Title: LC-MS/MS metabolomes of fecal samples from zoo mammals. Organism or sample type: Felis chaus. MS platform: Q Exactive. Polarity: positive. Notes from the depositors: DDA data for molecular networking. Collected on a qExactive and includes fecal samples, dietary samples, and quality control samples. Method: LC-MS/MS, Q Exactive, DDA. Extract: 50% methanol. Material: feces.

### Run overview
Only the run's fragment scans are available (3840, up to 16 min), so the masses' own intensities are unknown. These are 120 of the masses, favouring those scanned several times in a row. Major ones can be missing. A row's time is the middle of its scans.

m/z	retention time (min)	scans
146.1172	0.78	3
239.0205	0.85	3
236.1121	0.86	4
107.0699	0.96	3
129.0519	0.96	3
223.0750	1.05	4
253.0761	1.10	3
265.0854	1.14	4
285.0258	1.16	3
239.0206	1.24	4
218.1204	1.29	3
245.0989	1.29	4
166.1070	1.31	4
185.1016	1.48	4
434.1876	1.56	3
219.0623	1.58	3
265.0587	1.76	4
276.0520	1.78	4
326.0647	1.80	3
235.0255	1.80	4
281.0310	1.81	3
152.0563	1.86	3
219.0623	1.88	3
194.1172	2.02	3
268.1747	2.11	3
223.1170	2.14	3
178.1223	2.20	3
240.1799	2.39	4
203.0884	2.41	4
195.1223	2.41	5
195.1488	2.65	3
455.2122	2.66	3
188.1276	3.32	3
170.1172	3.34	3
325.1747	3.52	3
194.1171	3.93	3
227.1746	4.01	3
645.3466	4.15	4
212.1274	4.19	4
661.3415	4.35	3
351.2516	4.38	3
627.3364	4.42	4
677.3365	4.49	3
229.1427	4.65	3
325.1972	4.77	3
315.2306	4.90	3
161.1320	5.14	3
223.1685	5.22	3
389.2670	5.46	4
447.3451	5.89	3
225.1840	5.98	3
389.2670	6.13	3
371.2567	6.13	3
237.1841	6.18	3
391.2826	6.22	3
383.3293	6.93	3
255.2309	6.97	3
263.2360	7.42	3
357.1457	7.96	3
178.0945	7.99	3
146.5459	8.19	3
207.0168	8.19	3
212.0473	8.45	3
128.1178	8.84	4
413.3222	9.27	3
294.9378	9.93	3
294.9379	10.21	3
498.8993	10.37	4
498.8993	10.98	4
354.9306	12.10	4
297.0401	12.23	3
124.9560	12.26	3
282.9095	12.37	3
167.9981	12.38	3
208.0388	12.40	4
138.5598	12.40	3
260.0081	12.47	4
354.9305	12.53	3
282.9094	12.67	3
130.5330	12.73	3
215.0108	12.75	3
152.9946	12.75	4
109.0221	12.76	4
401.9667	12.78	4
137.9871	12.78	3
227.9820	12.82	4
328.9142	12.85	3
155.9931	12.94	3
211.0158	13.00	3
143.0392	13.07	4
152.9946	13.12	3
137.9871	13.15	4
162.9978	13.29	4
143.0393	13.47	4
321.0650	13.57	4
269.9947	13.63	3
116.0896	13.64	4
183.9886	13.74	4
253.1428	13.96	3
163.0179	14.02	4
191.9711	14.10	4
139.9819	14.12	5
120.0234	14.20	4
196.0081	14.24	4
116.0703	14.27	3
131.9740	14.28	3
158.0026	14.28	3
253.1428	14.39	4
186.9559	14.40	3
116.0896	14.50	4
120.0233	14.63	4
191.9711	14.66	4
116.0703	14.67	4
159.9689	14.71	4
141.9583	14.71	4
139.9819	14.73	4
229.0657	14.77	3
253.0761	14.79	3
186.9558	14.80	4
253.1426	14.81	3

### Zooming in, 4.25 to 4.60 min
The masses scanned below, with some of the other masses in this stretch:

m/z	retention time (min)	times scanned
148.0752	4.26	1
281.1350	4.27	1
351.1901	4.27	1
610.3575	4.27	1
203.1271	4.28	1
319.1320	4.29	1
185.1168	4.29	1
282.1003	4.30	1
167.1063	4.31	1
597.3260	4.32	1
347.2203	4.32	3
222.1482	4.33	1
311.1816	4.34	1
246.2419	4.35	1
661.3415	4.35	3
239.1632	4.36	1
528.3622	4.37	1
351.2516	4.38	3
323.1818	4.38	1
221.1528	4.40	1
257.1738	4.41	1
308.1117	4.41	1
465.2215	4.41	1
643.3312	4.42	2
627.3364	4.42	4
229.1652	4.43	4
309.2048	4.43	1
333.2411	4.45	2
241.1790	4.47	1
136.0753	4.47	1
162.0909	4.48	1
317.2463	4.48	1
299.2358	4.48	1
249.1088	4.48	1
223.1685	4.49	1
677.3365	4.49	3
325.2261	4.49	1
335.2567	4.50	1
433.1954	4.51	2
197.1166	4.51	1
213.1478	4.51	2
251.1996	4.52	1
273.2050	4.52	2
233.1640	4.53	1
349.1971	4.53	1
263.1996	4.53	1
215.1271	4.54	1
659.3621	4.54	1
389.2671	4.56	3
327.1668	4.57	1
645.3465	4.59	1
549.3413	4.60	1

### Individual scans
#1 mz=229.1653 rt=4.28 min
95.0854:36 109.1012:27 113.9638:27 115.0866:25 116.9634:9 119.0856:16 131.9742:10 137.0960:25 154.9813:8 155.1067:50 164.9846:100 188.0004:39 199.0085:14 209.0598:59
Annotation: Composition C10H21N4O2+; not identified further. This scan alone may not settle the call. Some main peaks are unassigned, so the spectrum may be mixed.

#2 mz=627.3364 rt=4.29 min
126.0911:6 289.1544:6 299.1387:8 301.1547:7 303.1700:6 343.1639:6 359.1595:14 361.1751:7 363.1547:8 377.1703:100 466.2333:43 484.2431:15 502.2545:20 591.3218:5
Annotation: Ion formula probably C33H47N4O8+. (p = 0.63).
Peak formulas, by exact mass:
  126.0911: C7H12NO+
  289.1544: C16H21N2O3+
  299.1387: C17H19N2O3+
  301.1547: C17H21N2O3+
  303.1700: C17H23N2O3+
  359.1595: C19H23N2O5+
  361.1751: C19H25N2O5+
  363.1547: C18H23N2O6+
  377.1703: C19H25N2O6+
  466.2333: C26H32N3O5+ (loss of C7H15NO3)
  484.2431: C26H34N3O6+ (loss of C7H13NO2)
  502.2545: C26H36N3O7+ (loss of C7H11NO)

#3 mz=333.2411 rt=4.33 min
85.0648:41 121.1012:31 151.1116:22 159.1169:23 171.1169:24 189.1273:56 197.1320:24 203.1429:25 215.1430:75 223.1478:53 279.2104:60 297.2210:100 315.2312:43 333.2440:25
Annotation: Composition C21H33O3+; not identified further. (p = 1.00). Class: Steroids and steroid derivatives.
Peak formulas, by exact mass:
  85.0648: C5H9O+
  121.1012: C9H13+
  151.1116: C10H15O+ (loss of C11H18O2)
  159.1169: C12H15+ (loss of C9H18O3)
  171.1169: C13H15+ (loss of C8H18O3)
  189.1273: C13H17O+ (loss of C8H16O2)
  203.1429: C14H19O+ (loss of C7H14O2)
  215.1430: C15H19O+ (loss of C6H14O2)
  279.2104: C21H27+ (loss of 3 H2O)
  297.2210: C21H29O+ (loss of 2 H2O)
  315.2312: C21H31O2+ (loss of H2O)
  333.2440: C21H33O3+ (precursor)

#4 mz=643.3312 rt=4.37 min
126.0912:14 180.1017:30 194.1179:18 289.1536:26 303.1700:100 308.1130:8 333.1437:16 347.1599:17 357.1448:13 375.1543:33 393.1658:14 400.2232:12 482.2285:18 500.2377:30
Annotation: Ion C33H47N4O9+, likely [M+H]+ of C33H46N4O9; structure open. (p = 0.79).
Peak formulas, by exact mass:
  126.0912: C7H12NO+
  180.1017: C10H14NO2+
  194.1179: C11H16NO2+
  289.1536: C16H21N2O3+
  303.1700: C17H23N2O3+
  308.1130: C15H18NO6+
  333.1437: C17H21N2O5+
  347.1599: C18H23N2O5+
  357.1448: C19H21N2O5+
  375.1543: C19H23N2O6+
  393.1658: C19H25N2O7+
  400.2232: C22H30N3O4+
  482.2285: C26H32N3O6+ (loss of C7H15NO3)
  500.2377: C26H34N3O7+ (loss of C7H13NO2)

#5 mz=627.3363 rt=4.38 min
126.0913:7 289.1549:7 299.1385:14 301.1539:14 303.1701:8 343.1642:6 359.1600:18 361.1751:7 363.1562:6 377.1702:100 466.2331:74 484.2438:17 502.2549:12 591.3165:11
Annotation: Ion C33H47N4O8+, likely [M+H]+ of C33H46N4O8; structure open. (p = 0.91).
Peak formulas, by exact mass:
  126.0913: C7H12NO+
  289.1549: C16H21N2O3+
  299.1385: C17H19N2O3+
  301.1539: C17H21N2O3+
  303.1701: C17H23N2O3+
  343.1642: C19H23N2O4+
  359.1600: C19H23N2O5+
  361.1751: C19H25N2O5+
  363.1562: C18H23N2O6+
  377.1702: C19H25N2O6+
  466.2331: C26H32N3O5+ (loss of C7H15NO3)
  484.2438: C26H34N3O6+ (loss of C7H13NO2)
  502.2549: C26H36N3O7+ (loss of C7H11NO)
  591.3165: C33H43N4O6+ (loss of 2 H2O)

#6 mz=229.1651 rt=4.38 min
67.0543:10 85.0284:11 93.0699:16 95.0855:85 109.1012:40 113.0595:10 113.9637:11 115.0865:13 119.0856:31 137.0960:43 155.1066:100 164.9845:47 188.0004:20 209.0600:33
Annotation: Composition C10H21N4O2+; not identified further. This scan alone may not settle the call. (p = 0.93).
Chance of each structure for C5H10N2O [2M+H]+:
  N-Nitrosopiperidine (NPIP), O=NN1CCCCC1: 0.14
  1,3-Dimethyl-2-imidazolidinone, CN1CCN(C)C1=O: 0.05
  not listed: 0.81
Peak formulas, by exact mass:
  67.0543: C5H7+ (loss of C5H14N4O2)
  85.0284: C4H5O2+ (loss of C6H16N4)
  93.0699: C7H9+ (loss of C3H12N4O2)
  95.0855: C7H11+ (loss of C3H10N4O2)
  109.1012: C8H13+ (loss of C2H8N4O2)
  113.0595: C6H9O2+ (loss of C4H12N4)
  115.0865: C5H11N2O+ (loss of C5H10N2O)

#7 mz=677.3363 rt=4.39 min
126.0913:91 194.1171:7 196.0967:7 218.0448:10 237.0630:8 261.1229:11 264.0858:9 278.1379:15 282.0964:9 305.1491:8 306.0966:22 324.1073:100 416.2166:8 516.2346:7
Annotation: Small ions: 126.0913 C7H12NO+.

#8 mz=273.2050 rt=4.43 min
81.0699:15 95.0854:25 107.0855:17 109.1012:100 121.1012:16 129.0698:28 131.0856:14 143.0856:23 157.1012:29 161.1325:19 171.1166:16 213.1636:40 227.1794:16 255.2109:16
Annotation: Ion formula probably C15H29O4+. (p = 0.70).
Peak formulas, by exact mass:
  81.0699: C6H9+ (loss of C9H20O4)
  95.0854: C7H11+ (loss of C8H18O4)
  107.0855: C8H11+
  109.1012: C8H13+ (loss of C7H16O4)
  121.1012: C9H13+
  129.0698: C10H9+
  131.0856: C10H11+
  143.0856: C11H11+
  157.1012: C12H13+
  161.1325: C12H17+
  171.1166: C13H15+

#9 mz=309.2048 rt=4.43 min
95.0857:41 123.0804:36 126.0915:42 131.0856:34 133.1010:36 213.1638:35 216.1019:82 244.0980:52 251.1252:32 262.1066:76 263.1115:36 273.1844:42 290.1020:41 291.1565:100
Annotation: Ion formula probably C18H29O4+.

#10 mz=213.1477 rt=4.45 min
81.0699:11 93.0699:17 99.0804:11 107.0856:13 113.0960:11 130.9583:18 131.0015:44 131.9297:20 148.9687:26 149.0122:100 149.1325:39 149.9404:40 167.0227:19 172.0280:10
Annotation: Composition C12H21O3+; not identified further. This scan alone may not settle the call. Some main peaks are unassigned, so the spectrum may be mixed.

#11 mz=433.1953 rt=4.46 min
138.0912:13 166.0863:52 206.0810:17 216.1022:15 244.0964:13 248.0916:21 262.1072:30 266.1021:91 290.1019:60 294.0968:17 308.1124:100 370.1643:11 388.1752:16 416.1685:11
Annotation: Composition C22H29N2O7+; not identified further. This scan alone may not settle the call. (p = 0.96).
Peak formulas, by exact mass:
  138.0912: C8H12NO+
  166.0863: C9H12NO2+
  206.0810: C11H12NO3+
  216.1022: C13H14NO2+
  244.0964: C14H14NO3+ (loss of C8H15NO4)
  248.0916: C13H14NO4+ (loss of C9H15NO3)
  262.1072: C14H16NO4+ (loss of C8H13NO3)
  266.1021: C13H16NO5+ (loss of C9H13NO2)
  290.1019: C15H16NO5+ (loss of C7H13NO2)
  294.0968: C14H16NO6+ (loss of C8H13NO)
  308.1124: C15H18NO6+ (loss of C7H11NO)
  370.1643: C21H24NO5+ (loss of CH5NO2)
  388.1752: C21H26NO6+ (loss of CH3NO)

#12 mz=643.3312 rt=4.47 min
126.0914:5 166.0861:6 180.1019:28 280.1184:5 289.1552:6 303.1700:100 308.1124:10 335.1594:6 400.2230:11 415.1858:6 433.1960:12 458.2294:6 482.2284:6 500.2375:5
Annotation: Ion C33H47N4O9+, likely [M+H]+ of C33H46N4O9; structure open. (p = 0.78).
Peak formulas, by exact mass:
  126.0914: C7H12NO+
  166.0861: C9H12NO2+
  180.1019: C10H14NO2+
  280.1184: C14H18NO5+
  289.1552: C16H21N2O3+
  303.1700: C17H23N2O3+
  308.1124: C15H18NO6+
  335.1594: C17H23N2O5+
  400.2230: C22H30N3O4+
  415.1858: C22H27N2O6+
  433.1960: C22H29N2O7+
  458.2294: C24H32N3O6+ (loss of C9H15NO3)
  482.2284: C26H32N3O6+ (loss of C7H15NO3)
  500.2375: C26H34N3O7+ (loss of C7H13NO2)

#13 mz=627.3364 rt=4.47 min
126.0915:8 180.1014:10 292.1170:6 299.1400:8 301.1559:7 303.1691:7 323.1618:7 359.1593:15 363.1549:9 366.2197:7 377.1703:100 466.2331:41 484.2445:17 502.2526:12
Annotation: Ion C33H47N4O8+, likely [M+H]+ of C33H46N4O8; structure open. (p = 0.91).
Peak formulas, by exact mass:
  126.0915: C7H12NO+
  180.1014: C10H14NO2+
  292.1170: C15H18NO5+
  359.1593: C19H23N2O5+
  363.1549: C18H23N2O6+
  377.1703: C19H25N2O6+
  466.2331: C26H32N3O5+ (loss of C7H15NO3)
  484.2445: C26H34N3O6+ (loss of C7H13NO2)

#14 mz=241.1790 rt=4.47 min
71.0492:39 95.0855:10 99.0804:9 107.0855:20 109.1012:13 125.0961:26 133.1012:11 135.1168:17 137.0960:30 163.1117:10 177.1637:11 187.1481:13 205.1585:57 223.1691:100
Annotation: Ion C14H25O3+, likely [M+H]+ of C14H24O3; structure open. (p = 0.75).
Peak formulas, by exact mass:
  71.0492: C4H7O+ (loss of C10H18O2)
  95.0855: C7H11+ (loss of C7H14O3)
  99.0804: C6H11O+ (loss of C8H14O2)
  107.0855: C8H11+ (loss of C6H14O3)
  109.1012: C8H13+ (loss of C6H12O3)
  125.0961: C8H13O+ (loss of C6H12O2)
  135.1168: C10H15+ (loss of C4H10O3)
  137.0960: C9H13O+ (loss of C5H12O2)
  163.1117: C11H15O+
  177.1637: C13H21+ (loss of CH2O2 + H2O)
  187.1481: C14H19+ (loss of 3 H2O)
  205.1585: C14H21O+ (loss of 2 H2O)
  223.1691: C14H23O2+ (loss of H2O)

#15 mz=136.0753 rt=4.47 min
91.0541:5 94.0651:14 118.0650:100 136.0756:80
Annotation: Composition C8H10NO+; not identified further. (p = 1.00).
Peak formulas, by exact mass:
  91.0541: C7H7+ (loss of CH3NO)
  94.0651: C6H8N+ (loss of C2H2O)
  118.0650: C8H8N+ (loss of H2O)
  136.0756: C8H10NO+ (precursor)

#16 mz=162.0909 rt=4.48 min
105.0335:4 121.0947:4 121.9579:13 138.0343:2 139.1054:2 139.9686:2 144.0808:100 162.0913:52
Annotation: Tentatively Indole-3-ethanol, OCCc1c[nH]c2ccccc12 (C10H11NO, [M+H]+). (p = 0.70).
Chance of each structure for C10H11NO [M+H]+:
  Indole-3-ethanol, OCCc1c[nH]c2ccccc12: 0.70
  not listed: 0.30
Peak formulas, by exact mass:
  144.0808: C10H10N+ (loss of H2O)
  162.0913: C10H12NO+ (precursor)

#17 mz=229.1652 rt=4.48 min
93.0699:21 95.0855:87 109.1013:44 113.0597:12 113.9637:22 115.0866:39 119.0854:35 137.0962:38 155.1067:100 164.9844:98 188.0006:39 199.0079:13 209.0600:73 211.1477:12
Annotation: Composition C10H21N4O2+; not identified further. This scan alone may not settle the call. (p = 0.97).
Chance of each structure for C5H10N2O [2M+H]+:
  N-Nitrosopiperidine (NPIP), O=NN1CCCCC1: 0.15
  1,3-Dimethyl-2-imidazolidinone, CN1CCN(C)C1=O: 0.06
  not listed: 0.79
Peak formulas, by exact mass:
  93.0699: C7H9+ (loss of C3H12N4O2)
  95.0855: C7H11+ (loss of C3H10N4O2)
  109.1013: C8H13+ (loss of C2H8N4O2)
  113.0597: C6H9O2+ (loss of C4H12N4)
  115.0866: C5H11N2O+ (loss of C5H10N2O)

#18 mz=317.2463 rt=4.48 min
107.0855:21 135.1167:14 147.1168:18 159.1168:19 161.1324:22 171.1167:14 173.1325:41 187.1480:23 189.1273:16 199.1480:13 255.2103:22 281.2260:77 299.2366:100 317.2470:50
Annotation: Ion C21H33O2+, likely [M+H]+ of C21H32O2; structure open. (p = 0.88). Class: Steroids and steroid derivatives.
Chance of each structure for C21H32O2 [M+H]+:
  5beta-pregnan-3,20-dione, CC(=O)C1CCC2C3CCC4CC(=O)CCC4(C)C3CCC12C: 0.21
  CC1OCC23CCC4C(CC=C5CC(O)CCC54C)C2CCC13: 0.04
  CC(=O)C1CCC2C3CC=C4CC(O)CC(C)C4C3CCC12C: 0.03
  CC(=O)C1CCC2(C)C(CCC3C4CCC(=O)C4(C)CCC32)C1: 0.03
  not listed: 0.69
Peak formulas, by exact mass:
  107.0855: C8H11+
  135.1167: C10H15+ (loss of C11H18O2)
  147.1168: C11H15+ (loss of C10H18O2)
  159.1168: C12H15+ (loss of C9H18O2)
  161.1324: C12H17+ (loss of C9H16O2)
  171.1167: C13H15+ (loss of C8H18O2)
  173.1325: C13H17+ (loss of C8H16O2)
  187.1480: C14H19+ (loss of C7H14O2)
  189.1273: C13H17O+ (loss of C8H16O)
  199.1480: C15H19+ (loss of C6H14O2)
  255.2103: C19H27+ (loss of C2H6O2)
  281.2260: C21H29+ (loss of 2 H2O)
  299.2366: C21H31O+ (loss of H2O)
  317.2470: C21H33O2+ (precursor)

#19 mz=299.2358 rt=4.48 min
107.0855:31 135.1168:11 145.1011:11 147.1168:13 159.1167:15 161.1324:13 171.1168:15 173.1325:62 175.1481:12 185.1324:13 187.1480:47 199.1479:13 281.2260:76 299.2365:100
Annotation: Appears at about the same time as scan 18, and the two masses fit one molecule, C21H32O2, as [M+H]+ there and [M+H-H2O]+ here. The ion is then C21H31O+.
Peak formulas, by exact mass:
  107.0855: C8H11+ (loss of C13H20O)
  135.1168: C10H15+ (loss of C11H16O)
  145.1011: C11H13+ (loss of C10H18O)
  147.1168: C11H15+ (loss of C10H16O)
  159.1167: C12H15+ (loss of C9H16O)
  161.1324: C12H17+ (loss of C9H14O)
  171.1168: C13H15+ (loss of C8H16O)
  173.1325: C13H17+ (loss of C8H14O)
  175.1481: C13H19+ (loss of C8H12O)
  185.1324: C14H17+ (loss of C7H14O)
  187.1480: C14H19+ (loss of C7H12O)
  199.1479: C15H19+ (loss of C6H12O)
  281.2260: C21H29+ (loss of H2O)
  299.2365: C21H31O+ (precursor)

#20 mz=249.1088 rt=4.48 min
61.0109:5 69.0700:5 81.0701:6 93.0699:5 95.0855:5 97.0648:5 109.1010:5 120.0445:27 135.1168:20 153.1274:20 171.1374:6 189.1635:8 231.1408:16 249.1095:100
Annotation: Ion C12H18NaO4+, likely [M+Na]+ of C12H18O4; structure open. Another ion of the same compound would help confirm this. (p = 0.83).
Peak formulas, by exact mass:
  69.0700: C5H9+ (loss of C7H9NaO4)
  81.0701: C6H9+ (loss of C6H9NaO4)
  93.0699: C7H9+ (loss of C5H9NaO4)
  95.0855: C7H11+ (loss of C5H7NaO4)
  97.0648: C6H9O+ (loss of C6H9NaO3)
  109.1010: C8H13+ (loss of C4H5NaO4)
  135.1168: C10H15+ (loss of C2H3NaO4)
  153.1274: C10H17O+ (loss of C2HNaO3)
  249.1095: C12H18NaO4+ (precursor)

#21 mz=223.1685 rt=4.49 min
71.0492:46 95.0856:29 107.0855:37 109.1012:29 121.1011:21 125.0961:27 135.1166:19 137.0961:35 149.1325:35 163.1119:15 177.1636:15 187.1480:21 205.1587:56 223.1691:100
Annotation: Appears at about the same time as scan 14, and together they fit one molecule, C14H24O3, as [M+H]+ there and [M+H-H2O]+ here. The ion is then C14H23O2+.
Peak formulas, by exact mass:
  71.0492: C4H7O+ (loss of C10H16O)
  95.0856: C7H11+ (loss of C7H12O2)
  107.0855: C8H11+ (loss of C6H12O2)
  109.1012: C8H13+ (loss of C6H10O2)
  121.1011: C9H13+ (loss of C5H10O2)
  125.0961: C8H13O+ (loss of C6H10O)
  135.1166: C10H15+ (loss of C4H8O2)
  137.0961: C9H13O+ (loss of C5H10O)
  149.1325: C11H17+ (loss of C3H6O2)
  163.1119: C11H15O+ (loss of C3H8O)
  177.1636: C13H21+ (loss of CH2O2)
  187.1480: C14H19+ (loss of 2 H2O)
  205.1587: C14H21O+ (loss of H2O)
  223.1691: C14H23O2+ (precursor)

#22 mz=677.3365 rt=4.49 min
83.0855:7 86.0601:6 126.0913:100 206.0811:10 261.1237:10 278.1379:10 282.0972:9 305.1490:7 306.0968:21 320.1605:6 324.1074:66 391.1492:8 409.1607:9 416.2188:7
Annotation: Small ions: 126.0913 C7H12NO+, 86.0601 C4H8NO+, 83.0855 C6H11+. Formula candidates: C33H49N4O11+, score 0.11.

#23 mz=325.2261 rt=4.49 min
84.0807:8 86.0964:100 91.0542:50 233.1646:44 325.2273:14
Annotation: Denatonium, C21H29N2O, [M]+, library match (level 2). SMILES CC[N+](CC)(CC(=O)Nc1c(C)cccc1C)Cc1ccccc1.
Peak formulas, by exact mass:
  84.0807: C5H10N+
  86.0964: C5H12N+
  91.0542: C7H7+ benzyl/tropylium
  233.1646: C14H21N2O+ (loss of C7H8)
  325.2273: C21H29N2O+ (precursor)

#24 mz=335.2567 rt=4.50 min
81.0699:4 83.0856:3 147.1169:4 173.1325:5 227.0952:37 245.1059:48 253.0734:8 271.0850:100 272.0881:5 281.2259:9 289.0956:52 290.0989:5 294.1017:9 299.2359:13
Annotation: Ion formula probably C21H35O3+. Some main peaks are unassigned, so the spectrum may be mixed.

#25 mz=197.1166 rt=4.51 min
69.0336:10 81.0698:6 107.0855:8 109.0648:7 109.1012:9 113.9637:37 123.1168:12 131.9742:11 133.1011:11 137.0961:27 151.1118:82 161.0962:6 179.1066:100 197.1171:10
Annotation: Ion C11H17O3+, likely [M+H]+ of C11H16O3; structure open. (p = 0.71).
Peak formulas, by exact mass:
  69.0336: C4H5O+ (loss of C7H12O2)
  81.0698: C6H9+ (loss of C5H8O3)
  107.0855: C8H11+ (loss of C3H6O3)
  109.0648: C7H9O+ (loss of C4H8O2)
  109.1012: C8H13+ (loss of C3H4O3)
  123.1168: C9H15+ (loss of C2H2O3)
  133.1011: C10H13+ (loss of CH2O2 + H2O)
  137.0961: C9H13O+ (loss of C2H4O2)
  151.1118: C10H15O+ (loss of CH2O2)
  161.0962: C11H13O+ (loss of 2 H2O)
  179.1066: C11H15O2+ (loss of H2O)
  197.1171: C11H17O3+ (precursor)

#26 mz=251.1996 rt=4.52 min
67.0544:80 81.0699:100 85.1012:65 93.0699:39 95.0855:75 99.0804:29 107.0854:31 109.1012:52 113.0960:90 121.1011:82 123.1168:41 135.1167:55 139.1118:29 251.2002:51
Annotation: Composition C16H27O2+; not identified further. (p = 1.00).
Peak formulas, by exact mass:
  67.0544: C5H7+ (loss of C11H20O2)
  81.0699: C6H9+ (loss of C10H18O2)
  85.1012: C6H13+ (loss of C10H14O2)
  93.0699: C7H9+ (loss of C9H18O2)
  95.0855: C7H11+ (loss of C9H16O2)
  99.0804: C6H11O+ (loss of C10H16O)
  107.0854: C8H11+ (loss of C8H16O2)
  109.1012: C8H13+ (loss of C8H14O2)
  113.0960: C7H13O+ (loss of C9H14O)
  121.1011: C9H13+ (loss of C7H14O2)
  123.1168: C9H15+ (loss of C7H12O2)
  135.1167: C10H15+ (loss of C6H12O2)
  139.1118: C9H15O+ (loss of C7H12O)
  251.2002: C16H27O2+ (precursor)

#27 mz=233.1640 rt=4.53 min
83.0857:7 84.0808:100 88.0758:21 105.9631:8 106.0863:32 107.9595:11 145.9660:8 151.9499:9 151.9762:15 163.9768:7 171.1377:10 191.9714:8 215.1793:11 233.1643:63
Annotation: Ion C14H21N2O+, likely [M+H]+ of C14H20N2O; structure open. (p = 0.87).
Chance of each structure for C14H20N2O [M+H]+:
  Cc1cccc(C)c1NC(=O)CN(C)C1CC1 (in silico): 0.10
  not listed: 0.90
Peak formulas, by exact mass:
  83.0857: C6H11+ (loss of C8H10N2O)
  84.0808: C5H10N+ (loss of C9H11NO)
  88.0758: C4H10NO+ (loss of C10H11N)
  233.1643: C14H21N2O+ (precursor)

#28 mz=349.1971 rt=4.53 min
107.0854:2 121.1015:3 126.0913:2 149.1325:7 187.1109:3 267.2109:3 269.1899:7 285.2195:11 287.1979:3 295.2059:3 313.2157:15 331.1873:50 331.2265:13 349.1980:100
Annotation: Ion formula probably C18H30NaO5+. (p = 0.57).
Peak formulas, by exact mass:
  107.0854: C8H11+
  121.1015: C9H13+
  149.1325: C11H17+
  187.1109: C13H15O+
  287.1979: C17H28NaO2+ (loss of CH2O3)
  331.1873: C18H28NaO4+ (loss of H2O)
  349.1980: C18H30NaO5+ (precursor)

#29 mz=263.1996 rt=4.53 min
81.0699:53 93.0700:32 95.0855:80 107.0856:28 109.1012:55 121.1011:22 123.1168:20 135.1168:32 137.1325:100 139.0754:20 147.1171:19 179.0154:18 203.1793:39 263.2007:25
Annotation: Composition C17H27O2+; not identified further. (p = 1.00).
Peak formulas, by exact mass:
  81.0699: C6H9+ (loss of C11H18O2)
  93.0700: C7H9+ (loss of C10H18O2)
  95.0855: C7H11+ (loss of C10H16O2)
  107.0856: C8H11+ (loss of C9H16O2)
  109.1012: C8H13+ (loss of C9H14O2)
  121.1011: C9H13+ (loss of C8H14O2)
  123.1168: C9H15+ (loss of C8H12O2)
  135.1168: C10H15+ (loss of C7H12O2)
  137.1325: C10H17+ (loss of C7H10O2)
  139.0754: C8H11O2+ (loss of C9H16)
  147.1171: C11H15+ (loss of C6H12O2)
  203.1793: C15H23+ (loss of C2H4O2)
  263.2007: C17H27O2+ (precursor)

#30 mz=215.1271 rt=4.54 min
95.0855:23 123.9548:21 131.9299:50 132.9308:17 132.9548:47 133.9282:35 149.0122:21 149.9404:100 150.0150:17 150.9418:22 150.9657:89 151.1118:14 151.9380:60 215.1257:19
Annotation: Composition C11H19O4+; not identified further. This scan alone may not settle the call. Some main peaks are unassigned, so the spectrum may be mixed.

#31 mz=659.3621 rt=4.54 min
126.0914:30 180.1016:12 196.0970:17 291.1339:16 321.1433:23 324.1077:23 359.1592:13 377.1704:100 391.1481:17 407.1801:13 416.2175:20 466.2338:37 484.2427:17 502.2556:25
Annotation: Small ions: 126.0914 C7H12NO+.

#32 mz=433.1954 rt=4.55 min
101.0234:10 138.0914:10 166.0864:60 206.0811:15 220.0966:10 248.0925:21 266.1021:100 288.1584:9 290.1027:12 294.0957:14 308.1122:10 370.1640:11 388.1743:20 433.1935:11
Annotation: Composition C22H29N2O7+; not identified further. (p = 0.99).
Peak formulas, by exact mass:
  101.0234: C4H5O3+
  138.0914: C8H12NO+
  166.0864: C9H12NO2+
  206.0811: C11H12NO3+
  220.0966: C12H14NO3+
  248.0925: C13H14NO4+ (loss of C9H15NO3)
  266.1021: C13H16NO5+ (loss of C9H13NO2)
  288.1584: C17H22NO3+ (loss of C5H7NO4)
  290.1027: C15H16NO5+ (loss of C7H13NO2)
  308.1122: C15H18NO6+ (loss of C7H11NO)
  370.1640: C21H24NO5+ (loss of CH5NO2)
  388.1743: C21H26NO6+ (loss of CH3NO)
  433.1935: C22H29N2O7+ (precursor)

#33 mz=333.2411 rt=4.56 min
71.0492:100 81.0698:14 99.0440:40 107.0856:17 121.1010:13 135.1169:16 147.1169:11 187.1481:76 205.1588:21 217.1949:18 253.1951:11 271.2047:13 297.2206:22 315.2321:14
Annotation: Composition C21H33O3+; not identified further. (p = 1.00).
Peak formulas, by exact mass:
  71.0492: C4H7O+
  81.0698: C6H9+
  99.0440: C5H7O2+
  107.0856: C8H11+
  121.1010: C9H13+
  135.1169: C10H15+ (loss of C11H18O3)
  147.1169: C11H15+ (loss of C10H18O3)
  187.1481: C14H19+ (loss of C7H14O3)
  205.1588: C14H21O+ (loss of C7H12O2)
  217.1949: C16H25+ (loss of C5H8O3)
  253.1951: C19H25+
  271.2047: C19H27O+ (loss of C2H6O2)
  297.2206: C21H29O+ (loss of 2 H2O)
  315.2321: C21H31O2+ (loss of H2O)

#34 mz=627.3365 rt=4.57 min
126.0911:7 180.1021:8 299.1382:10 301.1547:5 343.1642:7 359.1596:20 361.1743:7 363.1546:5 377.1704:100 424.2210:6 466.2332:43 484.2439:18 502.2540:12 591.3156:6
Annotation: Ion formula probably C33H47N4O8+. (p = 0.63).
Peak formulas, by exact mass:
  126.0911: C7H12NO+
  180.1021: C10H14NO2+
  299.1382: C17H19N2O3+
  301.1547: C17H21N2O3+
  343.1642: C19H23N2O4+
  359.1596: C19H23N2O5+
  363.1546: C18H23N2O6+
  377.1704: C19H25N2O6+
  466.2332: C26H32N3O5+ (loss of C7H15NO3)
  484.2439: C26H34N3O6+ (loss of C7H13NO2)
  502.2540: C26H36N3O7+ (loss of C7H11NO)

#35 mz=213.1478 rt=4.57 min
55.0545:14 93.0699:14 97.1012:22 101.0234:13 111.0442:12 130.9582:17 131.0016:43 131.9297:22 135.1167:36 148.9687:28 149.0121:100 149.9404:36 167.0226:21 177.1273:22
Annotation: Composition C12H21O3+; not identified further. This scan alone may not settle the call. Some main peaks are unassigned, so the spectrum may be mixed.

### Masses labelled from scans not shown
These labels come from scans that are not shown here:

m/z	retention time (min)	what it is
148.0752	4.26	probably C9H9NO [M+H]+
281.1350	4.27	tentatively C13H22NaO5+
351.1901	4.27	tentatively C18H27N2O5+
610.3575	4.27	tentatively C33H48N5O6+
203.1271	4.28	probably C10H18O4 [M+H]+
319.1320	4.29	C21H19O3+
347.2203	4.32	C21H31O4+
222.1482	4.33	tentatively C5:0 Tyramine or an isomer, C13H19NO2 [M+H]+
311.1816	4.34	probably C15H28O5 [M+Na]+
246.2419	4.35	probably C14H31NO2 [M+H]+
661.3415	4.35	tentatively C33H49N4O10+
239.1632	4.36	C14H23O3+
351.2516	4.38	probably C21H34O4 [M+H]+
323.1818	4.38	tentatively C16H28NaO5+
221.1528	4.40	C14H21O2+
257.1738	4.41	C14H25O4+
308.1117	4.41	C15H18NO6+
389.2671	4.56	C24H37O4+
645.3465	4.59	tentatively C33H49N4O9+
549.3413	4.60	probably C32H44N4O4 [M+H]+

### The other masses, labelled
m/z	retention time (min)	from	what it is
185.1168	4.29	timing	probably [M+H-H2O]+ of the molecule that gives 203.1271 (C10H18O4)
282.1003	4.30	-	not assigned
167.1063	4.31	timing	probably [M+H-2H2O]+ of the molecule that gives 203.1271 (C10H18O4)
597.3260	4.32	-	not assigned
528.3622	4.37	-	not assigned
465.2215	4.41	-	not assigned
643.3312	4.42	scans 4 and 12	probably C33H46N4O9 [M+H]+
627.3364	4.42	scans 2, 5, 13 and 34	probably C33H46N4O8 [M+H]+
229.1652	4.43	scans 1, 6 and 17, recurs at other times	probably C10H21N4O2+ (the spectrum may be mixed) (perhaps background, or a peak's tail)
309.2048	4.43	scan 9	tentatively C18H29O4+
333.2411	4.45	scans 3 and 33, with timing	probably [M+H-H2O]+ of the molecule that gives 351.2516 (C21H34O4)
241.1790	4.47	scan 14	probably C14H24O3 [M+H]+
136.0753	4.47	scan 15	C8H10NO+
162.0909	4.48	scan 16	tentatively Indole-3-ethanol, C10H11NO [M+H]+
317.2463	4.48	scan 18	probably C21H32O2 [M+H]+
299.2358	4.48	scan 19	C21H31O+
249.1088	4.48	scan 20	probably C12H18O4 [M+Na]+
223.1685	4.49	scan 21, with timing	probably [M+H-H2O]+ of the molecule that gives 241.1790 (C14H24O3)
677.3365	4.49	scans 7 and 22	not assigned
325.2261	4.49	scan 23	putatively Denatonium, C21H29N2O [M]+, usually a lab contaminant
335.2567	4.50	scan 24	tentatively C21H35O3+ (the spectrum may be mixed)
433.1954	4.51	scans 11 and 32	probably C22H29N2O7+
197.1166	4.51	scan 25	probably C11H16O3 [M+H]+
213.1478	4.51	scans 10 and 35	probably C12H21O3+ (the spectrum may be mixed)
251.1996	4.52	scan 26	C16H27O2+
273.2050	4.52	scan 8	tentatively C15H29O4+
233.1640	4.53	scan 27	probably C14H20N2O [M+H]+
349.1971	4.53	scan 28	tentatively C18H30NaO5+
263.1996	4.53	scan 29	C17H27O2+
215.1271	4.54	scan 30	probably C11H19O4+ (the spectrum may be mixed)
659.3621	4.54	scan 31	not assigned
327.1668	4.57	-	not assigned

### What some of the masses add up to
- At 4.28 min, 3 masses probably come from one molecule, C10H18O4: 203.1271 [M+H]+, 185.1168 [M+H-H2O]+ and 167.1063 [M+H-2H2O]+.
- At 4.38 min, 2 masses probably come from one molecule, C21H34O4: 351.2516 [M+H]+ and 333.2411 [M+H-H2O]+.
- At 4.47 min, 2 masses probably come from one molecule, C14H24O3: 241.1790 [M+H]+ and 223.1685 [M+H-H2O]+.